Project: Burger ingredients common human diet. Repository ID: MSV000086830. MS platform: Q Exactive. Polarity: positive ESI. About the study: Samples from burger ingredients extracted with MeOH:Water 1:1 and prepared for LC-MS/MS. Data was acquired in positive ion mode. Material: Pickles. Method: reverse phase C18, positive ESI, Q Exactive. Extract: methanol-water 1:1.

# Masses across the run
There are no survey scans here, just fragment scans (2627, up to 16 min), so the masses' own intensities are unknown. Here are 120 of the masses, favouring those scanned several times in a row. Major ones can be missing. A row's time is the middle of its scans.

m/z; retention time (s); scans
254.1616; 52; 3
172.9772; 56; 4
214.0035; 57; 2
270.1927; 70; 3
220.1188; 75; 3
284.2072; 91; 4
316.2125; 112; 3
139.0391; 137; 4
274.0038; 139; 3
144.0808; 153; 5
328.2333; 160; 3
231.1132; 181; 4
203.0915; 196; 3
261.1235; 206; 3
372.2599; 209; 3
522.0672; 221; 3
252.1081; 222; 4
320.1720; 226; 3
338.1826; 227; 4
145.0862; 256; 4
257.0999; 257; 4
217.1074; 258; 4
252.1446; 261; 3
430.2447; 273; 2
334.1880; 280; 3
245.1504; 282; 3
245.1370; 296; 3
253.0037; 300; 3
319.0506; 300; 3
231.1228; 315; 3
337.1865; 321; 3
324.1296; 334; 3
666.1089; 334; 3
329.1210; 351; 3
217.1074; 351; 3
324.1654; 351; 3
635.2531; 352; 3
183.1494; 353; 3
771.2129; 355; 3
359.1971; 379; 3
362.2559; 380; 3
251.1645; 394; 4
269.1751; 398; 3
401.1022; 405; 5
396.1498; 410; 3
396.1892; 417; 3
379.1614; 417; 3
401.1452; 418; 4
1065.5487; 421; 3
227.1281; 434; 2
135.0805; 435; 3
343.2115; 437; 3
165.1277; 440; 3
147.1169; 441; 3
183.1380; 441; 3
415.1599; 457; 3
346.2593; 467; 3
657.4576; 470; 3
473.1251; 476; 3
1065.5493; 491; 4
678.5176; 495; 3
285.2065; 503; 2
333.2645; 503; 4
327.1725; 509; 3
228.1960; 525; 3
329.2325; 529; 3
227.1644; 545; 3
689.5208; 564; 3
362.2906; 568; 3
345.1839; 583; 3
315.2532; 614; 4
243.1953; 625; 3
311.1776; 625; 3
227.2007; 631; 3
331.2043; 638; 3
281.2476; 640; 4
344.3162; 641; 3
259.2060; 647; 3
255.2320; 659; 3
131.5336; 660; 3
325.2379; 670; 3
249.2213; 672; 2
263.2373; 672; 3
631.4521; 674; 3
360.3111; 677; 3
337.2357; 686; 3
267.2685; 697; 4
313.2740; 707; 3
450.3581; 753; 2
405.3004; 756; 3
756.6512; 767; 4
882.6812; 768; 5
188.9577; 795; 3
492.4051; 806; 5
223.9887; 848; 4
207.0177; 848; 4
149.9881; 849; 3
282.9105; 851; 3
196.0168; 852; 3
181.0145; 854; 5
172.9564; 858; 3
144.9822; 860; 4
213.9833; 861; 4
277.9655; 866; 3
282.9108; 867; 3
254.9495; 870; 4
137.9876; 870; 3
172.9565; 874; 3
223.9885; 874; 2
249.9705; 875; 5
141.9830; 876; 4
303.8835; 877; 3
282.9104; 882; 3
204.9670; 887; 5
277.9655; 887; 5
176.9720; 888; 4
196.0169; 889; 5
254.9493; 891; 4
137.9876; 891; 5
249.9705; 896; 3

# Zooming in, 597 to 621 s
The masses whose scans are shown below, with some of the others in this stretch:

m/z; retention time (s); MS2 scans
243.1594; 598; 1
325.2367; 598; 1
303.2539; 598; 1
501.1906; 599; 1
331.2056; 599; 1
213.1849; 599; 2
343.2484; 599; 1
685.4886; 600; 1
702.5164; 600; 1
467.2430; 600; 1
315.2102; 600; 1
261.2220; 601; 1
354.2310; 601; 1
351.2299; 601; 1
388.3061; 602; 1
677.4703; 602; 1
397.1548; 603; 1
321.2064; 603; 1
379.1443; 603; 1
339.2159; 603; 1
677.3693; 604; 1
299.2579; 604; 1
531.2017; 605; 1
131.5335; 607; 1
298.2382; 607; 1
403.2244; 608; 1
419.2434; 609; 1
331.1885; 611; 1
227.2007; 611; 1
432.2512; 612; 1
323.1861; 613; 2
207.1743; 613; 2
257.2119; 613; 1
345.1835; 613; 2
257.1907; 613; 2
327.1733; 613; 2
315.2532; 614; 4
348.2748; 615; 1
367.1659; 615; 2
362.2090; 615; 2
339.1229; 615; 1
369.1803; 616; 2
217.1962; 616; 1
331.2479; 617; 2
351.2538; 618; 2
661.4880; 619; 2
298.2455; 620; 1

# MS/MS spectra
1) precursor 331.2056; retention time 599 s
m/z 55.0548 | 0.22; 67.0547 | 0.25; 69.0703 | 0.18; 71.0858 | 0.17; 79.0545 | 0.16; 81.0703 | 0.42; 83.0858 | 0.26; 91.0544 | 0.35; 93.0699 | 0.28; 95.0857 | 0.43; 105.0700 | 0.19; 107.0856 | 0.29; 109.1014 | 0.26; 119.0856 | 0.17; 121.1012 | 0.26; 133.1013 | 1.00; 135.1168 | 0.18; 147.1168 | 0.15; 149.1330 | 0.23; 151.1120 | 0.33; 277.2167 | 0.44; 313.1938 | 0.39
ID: Fragments with one fitting formula: 151.1120 C10H15O+, 149.1330 C11H17+, 147.1168 C11H15+, 119.0856 C9H11+, 109.1014 C8H13+, 107.0856 C8H11+, 105.0700 C8H9+, 95.0857 C7H11+, 93.0699 C7H9+, 91.0544 C7H7+, 83.0858 C6H11+, 81.0703 C6H9+, 79.0545 C6H7+, 71.0858 C5H11+, 69.0703 C5H9+, 67.0547 C5H7+, 55.0548 C4H7+. Possible markers: 91.0544 (benzyl or tropylium).

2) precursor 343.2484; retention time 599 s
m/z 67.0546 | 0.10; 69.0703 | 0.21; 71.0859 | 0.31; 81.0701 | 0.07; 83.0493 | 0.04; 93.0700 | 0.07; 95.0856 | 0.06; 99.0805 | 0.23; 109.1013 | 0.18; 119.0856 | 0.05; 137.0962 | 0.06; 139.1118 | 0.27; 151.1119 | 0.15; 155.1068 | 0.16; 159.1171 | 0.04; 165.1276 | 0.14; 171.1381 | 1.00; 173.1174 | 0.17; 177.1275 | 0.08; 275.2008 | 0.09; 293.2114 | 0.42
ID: Tentatively the lipid FA 18:2;O3 methyl ester (C19H34O5, [M+H]+).
Peak formulas, by exact mass:
67.0546 C5H7+
69.0703 C5H9+
71.0859 C5H11+
81.0701 C6H9+
83.0493 C5H7O+
93.0700 C7H9+
95.0856 C7H11+
99.0805 C6H11O+
109.1013 C8H13+
119.0856 C9H11+
137.0962 C9H13O+
139.1118 C9H15O+
151.1119 C10H15O+
155.1068 C9H15O2+
159.1171 C12H15+
165.1276 C11H17O+
171.1381 C10H19O2+
173.1174 C9H17O3+
177.1275 C12H17O+
275.2008 C18H27O2+
293.2114 C18H29O3+

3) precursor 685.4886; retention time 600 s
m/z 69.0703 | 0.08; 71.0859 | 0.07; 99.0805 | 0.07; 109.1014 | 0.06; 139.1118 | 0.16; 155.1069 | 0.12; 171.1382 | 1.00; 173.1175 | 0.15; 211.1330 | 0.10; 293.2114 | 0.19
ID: Appears at about the same time as scan 2, and the two masses fit one molecule, C19H34O5, as [M+H]+ there and [2M+H]+ here. So this ion is probably C38H69O10+.
Peak formulas, by exact mass:
69.0703 C5H9+
71.0859 C5H11+
99.0805 C6H11O+
109.1014 C8H13+
139.1118 C9H15O+
155.1069 C9H15O2+
171.1382 C10H19O2+
173.1175 C9H17O3+
211.1330 C12H19O3+
293.2114 C18H29O3+

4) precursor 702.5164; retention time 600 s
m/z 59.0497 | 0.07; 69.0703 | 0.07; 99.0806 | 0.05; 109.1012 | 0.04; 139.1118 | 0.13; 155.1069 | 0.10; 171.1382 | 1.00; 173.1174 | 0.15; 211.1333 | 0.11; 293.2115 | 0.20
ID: Elutes with scan 2, and the two masses fit one molecule, C19H34O5, as [M+H]+ there and [2M+NH4]+ here. Tentatively the lipid FA 18:2;O3 methyl ester (C19H34O5, [2M+NH4]+). This ion alone may not settle the call.
Peak formulas, by exact mass:
59.0497 C3H7O+
69.0703 C5H9+
99.0806 C6H11O+
109.1012 C8H13+
139.1118 C9H15O+
155.1069 C9H15O2+
171.1382 C10H19O2+
173.1174 C9H17O3+
211.1333 C12H19O3+
293.2115 C18H29O3+

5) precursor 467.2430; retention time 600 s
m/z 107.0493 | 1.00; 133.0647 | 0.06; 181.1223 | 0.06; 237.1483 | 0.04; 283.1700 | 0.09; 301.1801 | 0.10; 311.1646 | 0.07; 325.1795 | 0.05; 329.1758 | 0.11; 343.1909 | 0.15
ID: Precursor ion composition C28H35O6+; no structure assigned.
Peak formulas, by exact mass:
107.0493 C7H7O+
133.0647 C9H9O+
181.1223 C11H17O2+
237.1483 C14H21O3+
283.1700 C19H23O2+
301.1801 C19H25O3+
311.1646 C20H23O3+
325.1795 C21H25O3+
329.1758 C20H25O4+
343.1909 C21H27O4+

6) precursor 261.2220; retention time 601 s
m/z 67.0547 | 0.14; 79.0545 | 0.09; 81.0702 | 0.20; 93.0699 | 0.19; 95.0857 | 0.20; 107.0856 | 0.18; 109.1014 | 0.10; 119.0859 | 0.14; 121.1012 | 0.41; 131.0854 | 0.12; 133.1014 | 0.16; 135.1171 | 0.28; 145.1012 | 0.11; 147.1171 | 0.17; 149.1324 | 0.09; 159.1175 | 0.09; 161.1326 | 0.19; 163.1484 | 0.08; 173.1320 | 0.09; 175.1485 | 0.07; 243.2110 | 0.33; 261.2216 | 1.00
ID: Composition C18H29O+; not identified further. Class: Fatty Acyls.
Peak formulas, by exact mass:
67.0547 C5H7+
79.0545 C6H7+
81.0702 C6H9+
93.0699 C7H9+
95.0857 C7H11+
107.0856 C8H11+
109.1014 C8H13+
119.0859 C9H11+
131.0854 C10H11+
145.1012 C11H13+
147.1171 C11H15+
149.1324 C11H17+
159.1175 C12H15+
161.1326 C12H17+
163.1484 C12H19+
173.1320 C13H17+
175.1485 C13H19+
243.2110 C18H27+
261.2216 C18H29O+ precursor

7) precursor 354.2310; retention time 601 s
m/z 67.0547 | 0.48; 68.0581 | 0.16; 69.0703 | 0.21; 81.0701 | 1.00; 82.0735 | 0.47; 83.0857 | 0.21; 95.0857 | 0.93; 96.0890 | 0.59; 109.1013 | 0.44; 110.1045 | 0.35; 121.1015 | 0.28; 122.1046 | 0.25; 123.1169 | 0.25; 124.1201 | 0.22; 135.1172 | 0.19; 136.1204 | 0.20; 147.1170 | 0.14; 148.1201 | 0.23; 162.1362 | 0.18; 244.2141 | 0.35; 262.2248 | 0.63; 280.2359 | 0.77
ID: Fragments with one fitting formula: 147.1170 C11H15+, 123.1169 C9H15+, 109.1013 C8H13+, 95.0857 C7H11+, 83.0857 C6H11+, 81.0701 C6H9+, 69.0703 C5H9+, 67.0547 C5H7+.

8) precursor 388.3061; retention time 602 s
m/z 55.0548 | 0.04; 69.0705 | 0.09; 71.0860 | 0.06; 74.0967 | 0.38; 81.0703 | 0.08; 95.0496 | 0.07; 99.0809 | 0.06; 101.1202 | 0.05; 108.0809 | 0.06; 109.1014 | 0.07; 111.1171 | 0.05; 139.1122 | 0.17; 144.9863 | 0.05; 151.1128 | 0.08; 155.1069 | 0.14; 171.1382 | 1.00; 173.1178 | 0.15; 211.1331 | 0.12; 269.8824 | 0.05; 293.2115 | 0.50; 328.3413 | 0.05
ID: Composition C21H42NO5+; not identified further.
Peak formulas, by exact mass:
55.0548 C4H7+
69.0705 C5H9+
71.0860 C5H11+
81.0703 C6H9+
95.0496 C6H7O+
99.0809 C6H11O+
109.1014 C8H13+
111.1171 C8H15+
139.1122 C9H15O+
151.1128 C10H15O+
155.1069 C9H15O2+
171.1382 C10H19O2+
173.1178 C9H17O3+
211.1331 C12H19O3+
293.2115 C18H29O3+

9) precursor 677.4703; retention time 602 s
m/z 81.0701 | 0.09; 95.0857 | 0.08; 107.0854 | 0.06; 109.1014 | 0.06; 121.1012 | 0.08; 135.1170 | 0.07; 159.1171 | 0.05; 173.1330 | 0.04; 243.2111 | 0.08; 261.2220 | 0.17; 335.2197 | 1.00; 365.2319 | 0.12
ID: Fragments with one fitting formula: 109.1014 C8H13+, 107.0854 C8H11+, 95.0857 C7H11+, 81.0701 C6H9+.

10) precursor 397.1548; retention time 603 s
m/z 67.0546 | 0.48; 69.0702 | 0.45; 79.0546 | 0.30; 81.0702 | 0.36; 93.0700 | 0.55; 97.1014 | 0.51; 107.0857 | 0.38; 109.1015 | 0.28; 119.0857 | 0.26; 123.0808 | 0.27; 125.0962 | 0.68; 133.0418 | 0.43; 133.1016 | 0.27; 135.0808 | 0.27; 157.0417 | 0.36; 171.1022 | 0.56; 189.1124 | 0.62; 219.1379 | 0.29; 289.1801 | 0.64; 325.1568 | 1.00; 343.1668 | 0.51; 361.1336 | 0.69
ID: Neutral losses: 2 H2O to 361.1336. Fragments with one fitting formula: 171.1022 C9H15O3+, 135.0808 C9H11O+, 125.0962 C8H13O+, 123.0808 C8H11O+, 119.0857 C9H11+, 109.1015 C8H13+, 107.0857 C8H11+, 97.1014 C7H13+, 93.0700 C7H9+, 81.0702 C6H9+, 79.0546 C6H7+, 69.0702 C5H9+, 67.0546 C5H7+.

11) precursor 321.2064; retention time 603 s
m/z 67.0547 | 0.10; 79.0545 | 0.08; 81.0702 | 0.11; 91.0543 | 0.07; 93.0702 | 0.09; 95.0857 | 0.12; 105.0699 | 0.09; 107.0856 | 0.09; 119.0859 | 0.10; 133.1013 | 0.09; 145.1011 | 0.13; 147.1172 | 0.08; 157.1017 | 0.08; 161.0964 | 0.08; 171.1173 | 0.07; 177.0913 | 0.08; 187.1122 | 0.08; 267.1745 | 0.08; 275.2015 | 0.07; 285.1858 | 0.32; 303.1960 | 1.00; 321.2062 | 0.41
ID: Composition C19H29O4+; not identified further.
Peak formulas, by exact mass:
67.0547 C5H7+
79.0545 C6H7+
81.0702 C6H9+
91.0543 C7H7+
93.0702 C7H9+
95.0857 C7H11+
105.0699 C8H9+
107.0856 C8H11+
119.0859 C9H11+
145.1011 C11H13+
147.1172 C11H15+
157.1017 C12H13+
161.0964 C11H13O+
171.1173 C13H15+
177.0913 C11H13O2+
187.1122 C13H15O+
267.1745 C19H23O+
275.2015 C18H27O2+
285.1858 C19H25O2+
303.1960 C19H27O3+
321.2062 C19H29O4+ precursor

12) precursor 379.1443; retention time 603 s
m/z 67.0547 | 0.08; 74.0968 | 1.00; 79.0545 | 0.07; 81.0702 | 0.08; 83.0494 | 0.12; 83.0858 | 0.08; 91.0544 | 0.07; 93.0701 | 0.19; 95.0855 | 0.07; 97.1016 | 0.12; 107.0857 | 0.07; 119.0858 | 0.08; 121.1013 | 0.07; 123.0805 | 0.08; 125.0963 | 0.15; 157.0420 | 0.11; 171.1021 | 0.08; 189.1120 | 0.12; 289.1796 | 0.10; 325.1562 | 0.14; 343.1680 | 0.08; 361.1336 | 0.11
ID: Neutral losses: H2O to 361.1336. Fragments with one fitting formula: 171.1021 C9H15O3+, 125.0963 C8H13O+, 123.0805 C8H11O+, 119.0858 C9H11+, 107.0857 C8H11+, 97.1016 C7H13+, 95.0855 C7H11+, 93.0701 C7H9+, 91.0544 C7H7+, 83.0858 C6H11+, 83.0494 C5H7O+, 81.0702 C6H9+, 79.0545 C6H7+, 74.0968 C4H12N+, 67.0547 C5H7+. Tentative formulas, best first: C17H23N4O4S+, score 0.26.

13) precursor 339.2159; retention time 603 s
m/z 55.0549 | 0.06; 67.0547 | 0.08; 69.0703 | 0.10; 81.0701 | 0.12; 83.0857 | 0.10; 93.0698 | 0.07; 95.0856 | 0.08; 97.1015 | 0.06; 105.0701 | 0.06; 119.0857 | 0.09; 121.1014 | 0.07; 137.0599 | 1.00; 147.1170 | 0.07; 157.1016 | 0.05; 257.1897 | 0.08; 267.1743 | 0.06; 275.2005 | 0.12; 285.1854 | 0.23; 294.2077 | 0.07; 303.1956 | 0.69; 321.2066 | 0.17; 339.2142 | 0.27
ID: Best ion formula, uncertain: C17H32NaO5+. This ion alone may not settle the call.
Peak formulas, by exact mass:
55.0549 C4H7+
67.0547 C5H7+
69.0703 C5H9+
81.0701 C6H9+
83.0857 C6H11+
93.0698 C7H9+
95.0856 C7H11+
97.1015 C7H13+
105.0701 C8H9+
119.0857 C9H11+
137.0599 C8H9O2+
147.1170 C11H15+
157.1016 C12H13+
339.2142 C17H32NaO5+ precursor

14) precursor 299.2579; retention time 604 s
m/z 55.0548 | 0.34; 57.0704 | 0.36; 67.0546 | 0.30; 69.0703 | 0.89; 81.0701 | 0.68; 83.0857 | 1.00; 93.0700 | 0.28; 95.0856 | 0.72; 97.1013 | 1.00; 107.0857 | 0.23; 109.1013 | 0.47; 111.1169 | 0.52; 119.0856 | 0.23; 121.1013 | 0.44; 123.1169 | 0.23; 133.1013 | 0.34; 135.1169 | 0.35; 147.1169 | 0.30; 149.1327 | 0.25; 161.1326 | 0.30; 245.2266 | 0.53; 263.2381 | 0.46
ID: Composition C18H35O3+; not identified further.
Peak formulas, by exact mass:
55.0548 C4H7+
57.0704 C4H9+
67.0546 C5H7+
69.0703 C5H9+
81.0701 C6H9+
83.0857 C6H11+
93.0700 C7H9+
95.0856 C7H11+
97.1013 C7H13+
107.0857 C8H11+
109.1013 C8H13+
111.1169 C8H15+
119.0856 C9H11+
123.1169 C9H15+
147.1169 C11H15+
149.1327 C11H17+
161.1326 C12H17+
245.2266 C18H29+
263.2381 C18H31O+

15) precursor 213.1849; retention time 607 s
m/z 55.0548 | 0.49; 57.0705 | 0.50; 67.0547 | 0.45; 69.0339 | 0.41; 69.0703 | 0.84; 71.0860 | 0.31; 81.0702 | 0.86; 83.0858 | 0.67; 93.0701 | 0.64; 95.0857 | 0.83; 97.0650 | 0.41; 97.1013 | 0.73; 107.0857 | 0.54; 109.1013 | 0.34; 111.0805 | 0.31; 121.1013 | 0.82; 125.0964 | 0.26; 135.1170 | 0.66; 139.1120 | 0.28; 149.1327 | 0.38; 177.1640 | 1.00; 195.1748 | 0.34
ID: Composition C13H25O2+; not identified further.
Structure candidates, most likely first:
0.04 13-Hydroxytridecanoic acid, O=C(O)CCCCCCCCCCCCO as [M+H-H2O]+
0.04 delta-Tridecalactone, CCCCCCCCC1CCCC(=O)O1 as [M+H]+
0.03 8-hydroxytridecanoic acid, CCCCCC(O)CCCCCCC(=O)O as [M+H-H2O]+
0.89 none of these
Peak formulas, by exact mass:
55.0548 C4H7+
57.0705 C4H9+
67.0547 C5H7+
69.0339 C4H5O+
69.0703 C5H9+
71.0860 C5H11+
81.0702 C6H9+
83.0858 C6H11+
93.0701 C7H9+
95.0857 C7H11+
97.0650 C6H9O+
97.1013 C7H13+
107.0857 C8H11+
109.1013 C8H13+
111.0805 C7H11O+
125.0964 C8H13O+
139.1120 C9H15O+
149.1327 C11H17+
177.1640 C13H21+
195.1748 C13H23O+

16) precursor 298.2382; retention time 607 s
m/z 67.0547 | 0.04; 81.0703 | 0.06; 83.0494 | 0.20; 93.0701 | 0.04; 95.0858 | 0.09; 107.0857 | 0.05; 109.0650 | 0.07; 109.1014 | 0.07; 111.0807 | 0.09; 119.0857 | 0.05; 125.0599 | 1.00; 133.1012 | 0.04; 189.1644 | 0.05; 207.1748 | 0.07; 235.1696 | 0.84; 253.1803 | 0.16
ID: Best ion formula, uncertain: C17H32NO3+.
Peak formulas, by exact mass:
67.0547 C5H7+
81.0703 C6H9+
83.0494 C5H7O+
93.0701 C7H9+
95.0858 C7H11+
107.0857 C8H11+
109.0650 C7H9O+
109.1014 C8H13+
111.0807 C7H11O+
119.0857 C9H11+
125.0599 C7H9O2+
189.1644 C14H21+
207.1748 C14H23O+
235.1696 C15H23O2+
253.1803 C15H25O3+

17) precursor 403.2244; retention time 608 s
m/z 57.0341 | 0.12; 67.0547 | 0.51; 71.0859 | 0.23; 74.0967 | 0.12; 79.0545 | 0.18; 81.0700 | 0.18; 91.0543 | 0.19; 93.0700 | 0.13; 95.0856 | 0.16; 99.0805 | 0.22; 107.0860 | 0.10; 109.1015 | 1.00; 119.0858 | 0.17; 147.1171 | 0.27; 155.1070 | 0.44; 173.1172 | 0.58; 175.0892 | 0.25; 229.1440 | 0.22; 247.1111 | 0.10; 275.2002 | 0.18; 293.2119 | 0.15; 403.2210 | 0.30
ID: Fragments with one fitting formula: 173.1172 C9H17O3+, 155.1070 C9H15O2+, 147.1171 C11H15+, 119.0858 C9H11+, 109.1015 C8H13+, 107.0860 C8H11+, 99.0805 C6H11O+, 95.0856 C7H11+, 93.0700 C7H9+, 91.0543 C7H7+, 81.0700 C6H9+, 79.0545 C6H7+, 74.0967 C4H12N+, 71.0859 C5H11+, 67.0547 C5H7+, 57.0341 C3H5O+. Possible markers: 91.0543 (benzyl or tropylium). Tentative formulas, best first: C22H31N2O5+, score 0.09.

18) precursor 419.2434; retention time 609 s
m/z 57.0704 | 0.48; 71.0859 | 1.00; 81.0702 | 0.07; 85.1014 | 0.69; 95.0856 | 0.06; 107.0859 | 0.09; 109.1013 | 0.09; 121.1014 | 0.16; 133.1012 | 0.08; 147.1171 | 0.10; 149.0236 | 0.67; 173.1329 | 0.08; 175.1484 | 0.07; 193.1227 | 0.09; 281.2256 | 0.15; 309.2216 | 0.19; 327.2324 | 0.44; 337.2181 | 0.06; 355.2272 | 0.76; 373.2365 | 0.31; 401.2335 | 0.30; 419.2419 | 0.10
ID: Composition C24H35O6+; not identified further.
Peak formulas, by exact mass:
57.0704 C4H9+
71.0859 C5H11+
81.0702 C6H9+
85.1014 C6H13+
95.0856 C7H11+
107.0859 C8H11+
109.1013 C8H13+
147.1171 C11H15+
149.0236 C8H5O3+
173.1329 C13H17+
175.1484 C13H19+
193.1227 C12H17O2+
309.2216 C22H29O+
327.2324 C22H31O2+
355.2272 C23H31O3+
373.2365 C23H33O4+
401.2335 C24H33O5+
419.2419 C24H35O6+ precursor

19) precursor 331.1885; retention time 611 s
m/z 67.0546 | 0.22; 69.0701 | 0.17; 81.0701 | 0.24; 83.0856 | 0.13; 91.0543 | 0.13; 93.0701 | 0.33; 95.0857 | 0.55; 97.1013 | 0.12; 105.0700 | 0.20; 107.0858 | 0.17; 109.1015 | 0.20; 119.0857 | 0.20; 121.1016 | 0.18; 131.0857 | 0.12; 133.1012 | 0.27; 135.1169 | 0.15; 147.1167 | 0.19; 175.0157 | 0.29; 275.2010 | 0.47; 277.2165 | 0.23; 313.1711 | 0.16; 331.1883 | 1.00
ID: Composition C18H28NaO4+; not identified further. This ion alone may not settle the call.
Peak formulas, by exact mass:
67.0546 C5H7+
69.0701 C5H9+
81.0701 C6H9+
83.0856 C6H11+
91.0543 C7H7+
93.0701 C7H9+
95.0857 C7H11+
97.1013 C7H13+
105.0700 C8H9+
107.0858 C8H11+
109.1015 C8H13+
119.0857 C9H11+
131.0857 C10H11+
147.1167 C11H15+
331.1883 C18H28NaO4+ precursor

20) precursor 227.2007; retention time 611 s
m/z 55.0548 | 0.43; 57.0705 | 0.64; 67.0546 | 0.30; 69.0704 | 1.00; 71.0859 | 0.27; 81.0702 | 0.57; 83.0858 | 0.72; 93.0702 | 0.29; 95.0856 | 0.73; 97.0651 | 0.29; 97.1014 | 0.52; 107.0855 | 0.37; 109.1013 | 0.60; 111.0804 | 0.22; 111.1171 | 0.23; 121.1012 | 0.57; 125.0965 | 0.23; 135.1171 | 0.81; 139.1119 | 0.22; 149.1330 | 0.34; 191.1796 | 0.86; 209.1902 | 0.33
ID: Composition C14H27O2+; not identified further.
Peak formulas, by exact mass:
55.0548 C4H7+
57.0705 C4H9+
67.0546 C5H7+
69.0704 C5H9+
71.0859 C5H11+
81.0702 C6H9+
83.0858 C6H11+
93.0702 C7H9+
95.0856 C7H11+
97.0651 C6H9O+
97.1014 C7H13+
107.0855 C8H11+
109.1013 C8H13+
111.0804 C7H11O+
111.1171 C8H15+
125.0965 C8H13O+
139.1119 C9H15O+
149.1330 C11H17+
191.1796 C14H23+
209.1902 C14H25O+

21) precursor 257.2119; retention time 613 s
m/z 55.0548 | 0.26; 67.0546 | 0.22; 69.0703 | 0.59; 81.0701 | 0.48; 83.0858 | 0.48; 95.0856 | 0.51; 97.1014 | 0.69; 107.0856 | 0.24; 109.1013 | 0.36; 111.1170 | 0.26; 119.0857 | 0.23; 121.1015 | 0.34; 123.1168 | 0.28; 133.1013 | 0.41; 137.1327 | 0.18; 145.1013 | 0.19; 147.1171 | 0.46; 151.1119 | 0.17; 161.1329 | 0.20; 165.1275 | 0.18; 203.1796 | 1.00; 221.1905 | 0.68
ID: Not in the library, but it fragments like 16-hydroxypalmitic acid (O=C(O)CCCCCCCCCCCCCCCO) offset by -16.0313 = -CH4. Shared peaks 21, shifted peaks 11. Likely C15H28O3, observed as [M+H]+. The formula is firmer than the structure.
Peak formulas, by exact mass:
55.0548 C4H7+
67.0546 C5H7+
69.0703 C5H9+
81.0701 C6H9+
83.0858 C6H11+
95.0856 C7H11+
97.1014 C7H13+
107.0856 C8H11+
109.1013 C8H13+
111.1170 C8H15+
119.0857 C9H11+
123.1168 C9H15+
137.1327 C10H17+
161.1329 C12H17+
203.1796 C15H23+
221.1905 C15H25O+

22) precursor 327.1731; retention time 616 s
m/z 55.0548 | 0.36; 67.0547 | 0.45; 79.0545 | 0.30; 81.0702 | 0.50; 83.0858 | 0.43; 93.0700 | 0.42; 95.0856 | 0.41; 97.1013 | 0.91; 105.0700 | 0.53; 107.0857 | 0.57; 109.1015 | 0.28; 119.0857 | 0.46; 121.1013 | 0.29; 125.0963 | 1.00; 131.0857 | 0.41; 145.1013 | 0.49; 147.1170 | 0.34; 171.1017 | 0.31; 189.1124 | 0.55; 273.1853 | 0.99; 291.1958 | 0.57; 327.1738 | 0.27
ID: Best ion formula, uncertain: C18H28ClO3+.
Peak formulas, by exact mass:
55.0548 C4H7+
67.0547 C5H7+
79.0545 C6H7+
81.0702 C6H9+
83.0858 C6H11+
93.0700 C7H9+
95.0856 C7H11+
97.1013 C7H13+
105.0700 C8H9+
107.0857 C8H11+
109.1015 C8H13+
119.0857 C9H11+
125.0963 C8H13O+
131.0857 C10H11+
145.1013 C11H13+
147.1170 C11H15+
171.1017 C9H15O3+
273.1853 C18H25O2+
291.1958 C18H27O3+
327.1738 C18H28ClO3+ precursor

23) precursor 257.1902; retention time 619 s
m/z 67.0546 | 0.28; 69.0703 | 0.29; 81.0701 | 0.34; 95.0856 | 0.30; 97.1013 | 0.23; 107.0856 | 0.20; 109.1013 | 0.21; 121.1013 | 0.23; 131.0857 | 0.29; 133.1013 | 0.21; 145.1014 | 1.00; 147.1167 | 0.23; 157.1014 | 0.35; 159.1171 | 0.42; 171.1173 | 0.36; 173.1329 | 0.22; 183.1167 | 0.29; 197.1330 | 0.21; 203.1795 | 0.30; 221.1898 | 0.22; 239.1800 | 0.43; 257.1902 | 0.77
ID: Composition C18H25O+; not identified further.
Peak formulas, by exact mass:
67.0546 C5H7+
69.0703 C5H9+
81.0701 C6H9+
95.0856 C7H11+
97.1013 C7H13+
107.0856 C8H11+
109.1013 C8H13+
131.0857 C10H11+
145.1014 C11H13+
147.1167 C11H15+
157.1014 C12H13+
159.1171 C12H15+
171.1173 C13H15+
173.1329 C13H17+
183.1167 C14H15+
197.1330 C15H17+
203.1795 C15H23+
239.1800 C18H23+
257.1902 C18H25O+ precursor

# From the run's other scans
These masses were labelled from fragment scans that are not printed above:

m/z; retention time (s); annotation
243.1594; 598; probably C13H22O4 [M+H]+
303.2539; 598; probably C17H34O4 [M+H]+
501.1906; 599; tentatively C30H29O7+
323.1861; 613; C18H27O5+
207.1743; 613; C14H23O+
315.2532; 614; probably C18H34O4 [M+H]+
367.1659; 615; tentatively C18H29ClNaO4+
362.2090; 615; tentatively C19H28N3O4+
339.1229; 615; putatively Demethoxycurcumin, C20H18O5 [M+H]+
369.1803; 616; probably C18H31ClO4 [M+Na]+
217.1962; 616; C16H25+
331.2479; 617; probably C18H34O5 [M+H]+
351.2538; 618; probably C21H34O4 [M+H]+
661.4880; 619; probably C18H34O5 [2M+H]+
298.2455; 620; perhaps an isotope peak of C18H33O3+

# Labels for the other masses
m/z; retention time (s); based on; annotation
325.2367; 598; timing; probably [M+Na]+ of the molecule that gives 303.2539 (C17H34O4)
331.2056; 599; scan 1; no label
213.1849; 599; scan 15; C13H25O2+
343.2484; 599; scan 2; tentatively FA 18:2;O3 methyl ester, C19H34O5 [M+H]+
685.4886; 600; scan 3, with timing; probably [2M+H]+ of the molecule that gives 343.2484 (tentatively FA 18:2;O3 methyl ester)
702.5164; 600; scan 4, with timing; probably [2M+NH4]+ of the molecule that gives 343.2484 (tentatively FA 18:2;O3 methyl ester)
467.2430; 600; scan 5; C28H35O6+
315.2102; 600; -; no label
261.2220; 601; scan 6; C18H29O+
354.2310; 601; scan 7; no label
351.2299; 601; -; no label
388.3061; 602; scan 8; C21H42NO5+
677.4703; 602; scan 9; no label
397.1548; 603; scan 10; no label
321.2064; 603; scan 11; C19H29O4+
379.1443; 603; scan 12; no label
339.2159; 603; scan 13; tentatively C17H32NaO5+
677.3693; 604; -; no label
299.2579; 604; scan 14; C18H35O3+
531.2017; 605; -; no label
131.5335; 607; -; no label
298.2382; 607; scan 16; tentatively C17H32NO3+
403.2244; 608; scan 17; no label
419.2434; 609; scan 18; C24H35O6+
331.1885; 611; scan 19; probably C18H28NaO4+
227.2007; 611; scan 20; C14H27O2+
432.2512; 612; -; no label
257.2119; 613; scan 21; probably C15H28O3 [M+H]+
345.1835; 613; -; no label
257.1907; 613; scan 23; C18H25O+
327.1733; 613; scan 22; tentatively C18H28ClO3+
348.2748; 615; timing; probably [M+NH4]+ of the molecule that gives 331.2479 (C18H34O5)

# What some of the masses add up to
- At 598 s, 2 masses probably come from one molecule, C17H34O4: 303.2539 [M+H]+ and 325.2367 [M+Na]+.
- At 599 s, 3 masses probably come from one molecule, tentatively FA 18:2;O3 methyl ester (C19H34O5): 343.2484 [M+H]+, 685.4886 [2M+H]+ and 702.5164 [2M+NH4]+.
- At 617 s, 2 masses probably come from one molecule, C18H34O5: 331.2479 [M+H]+ and 348.2748 [M+NH4]+.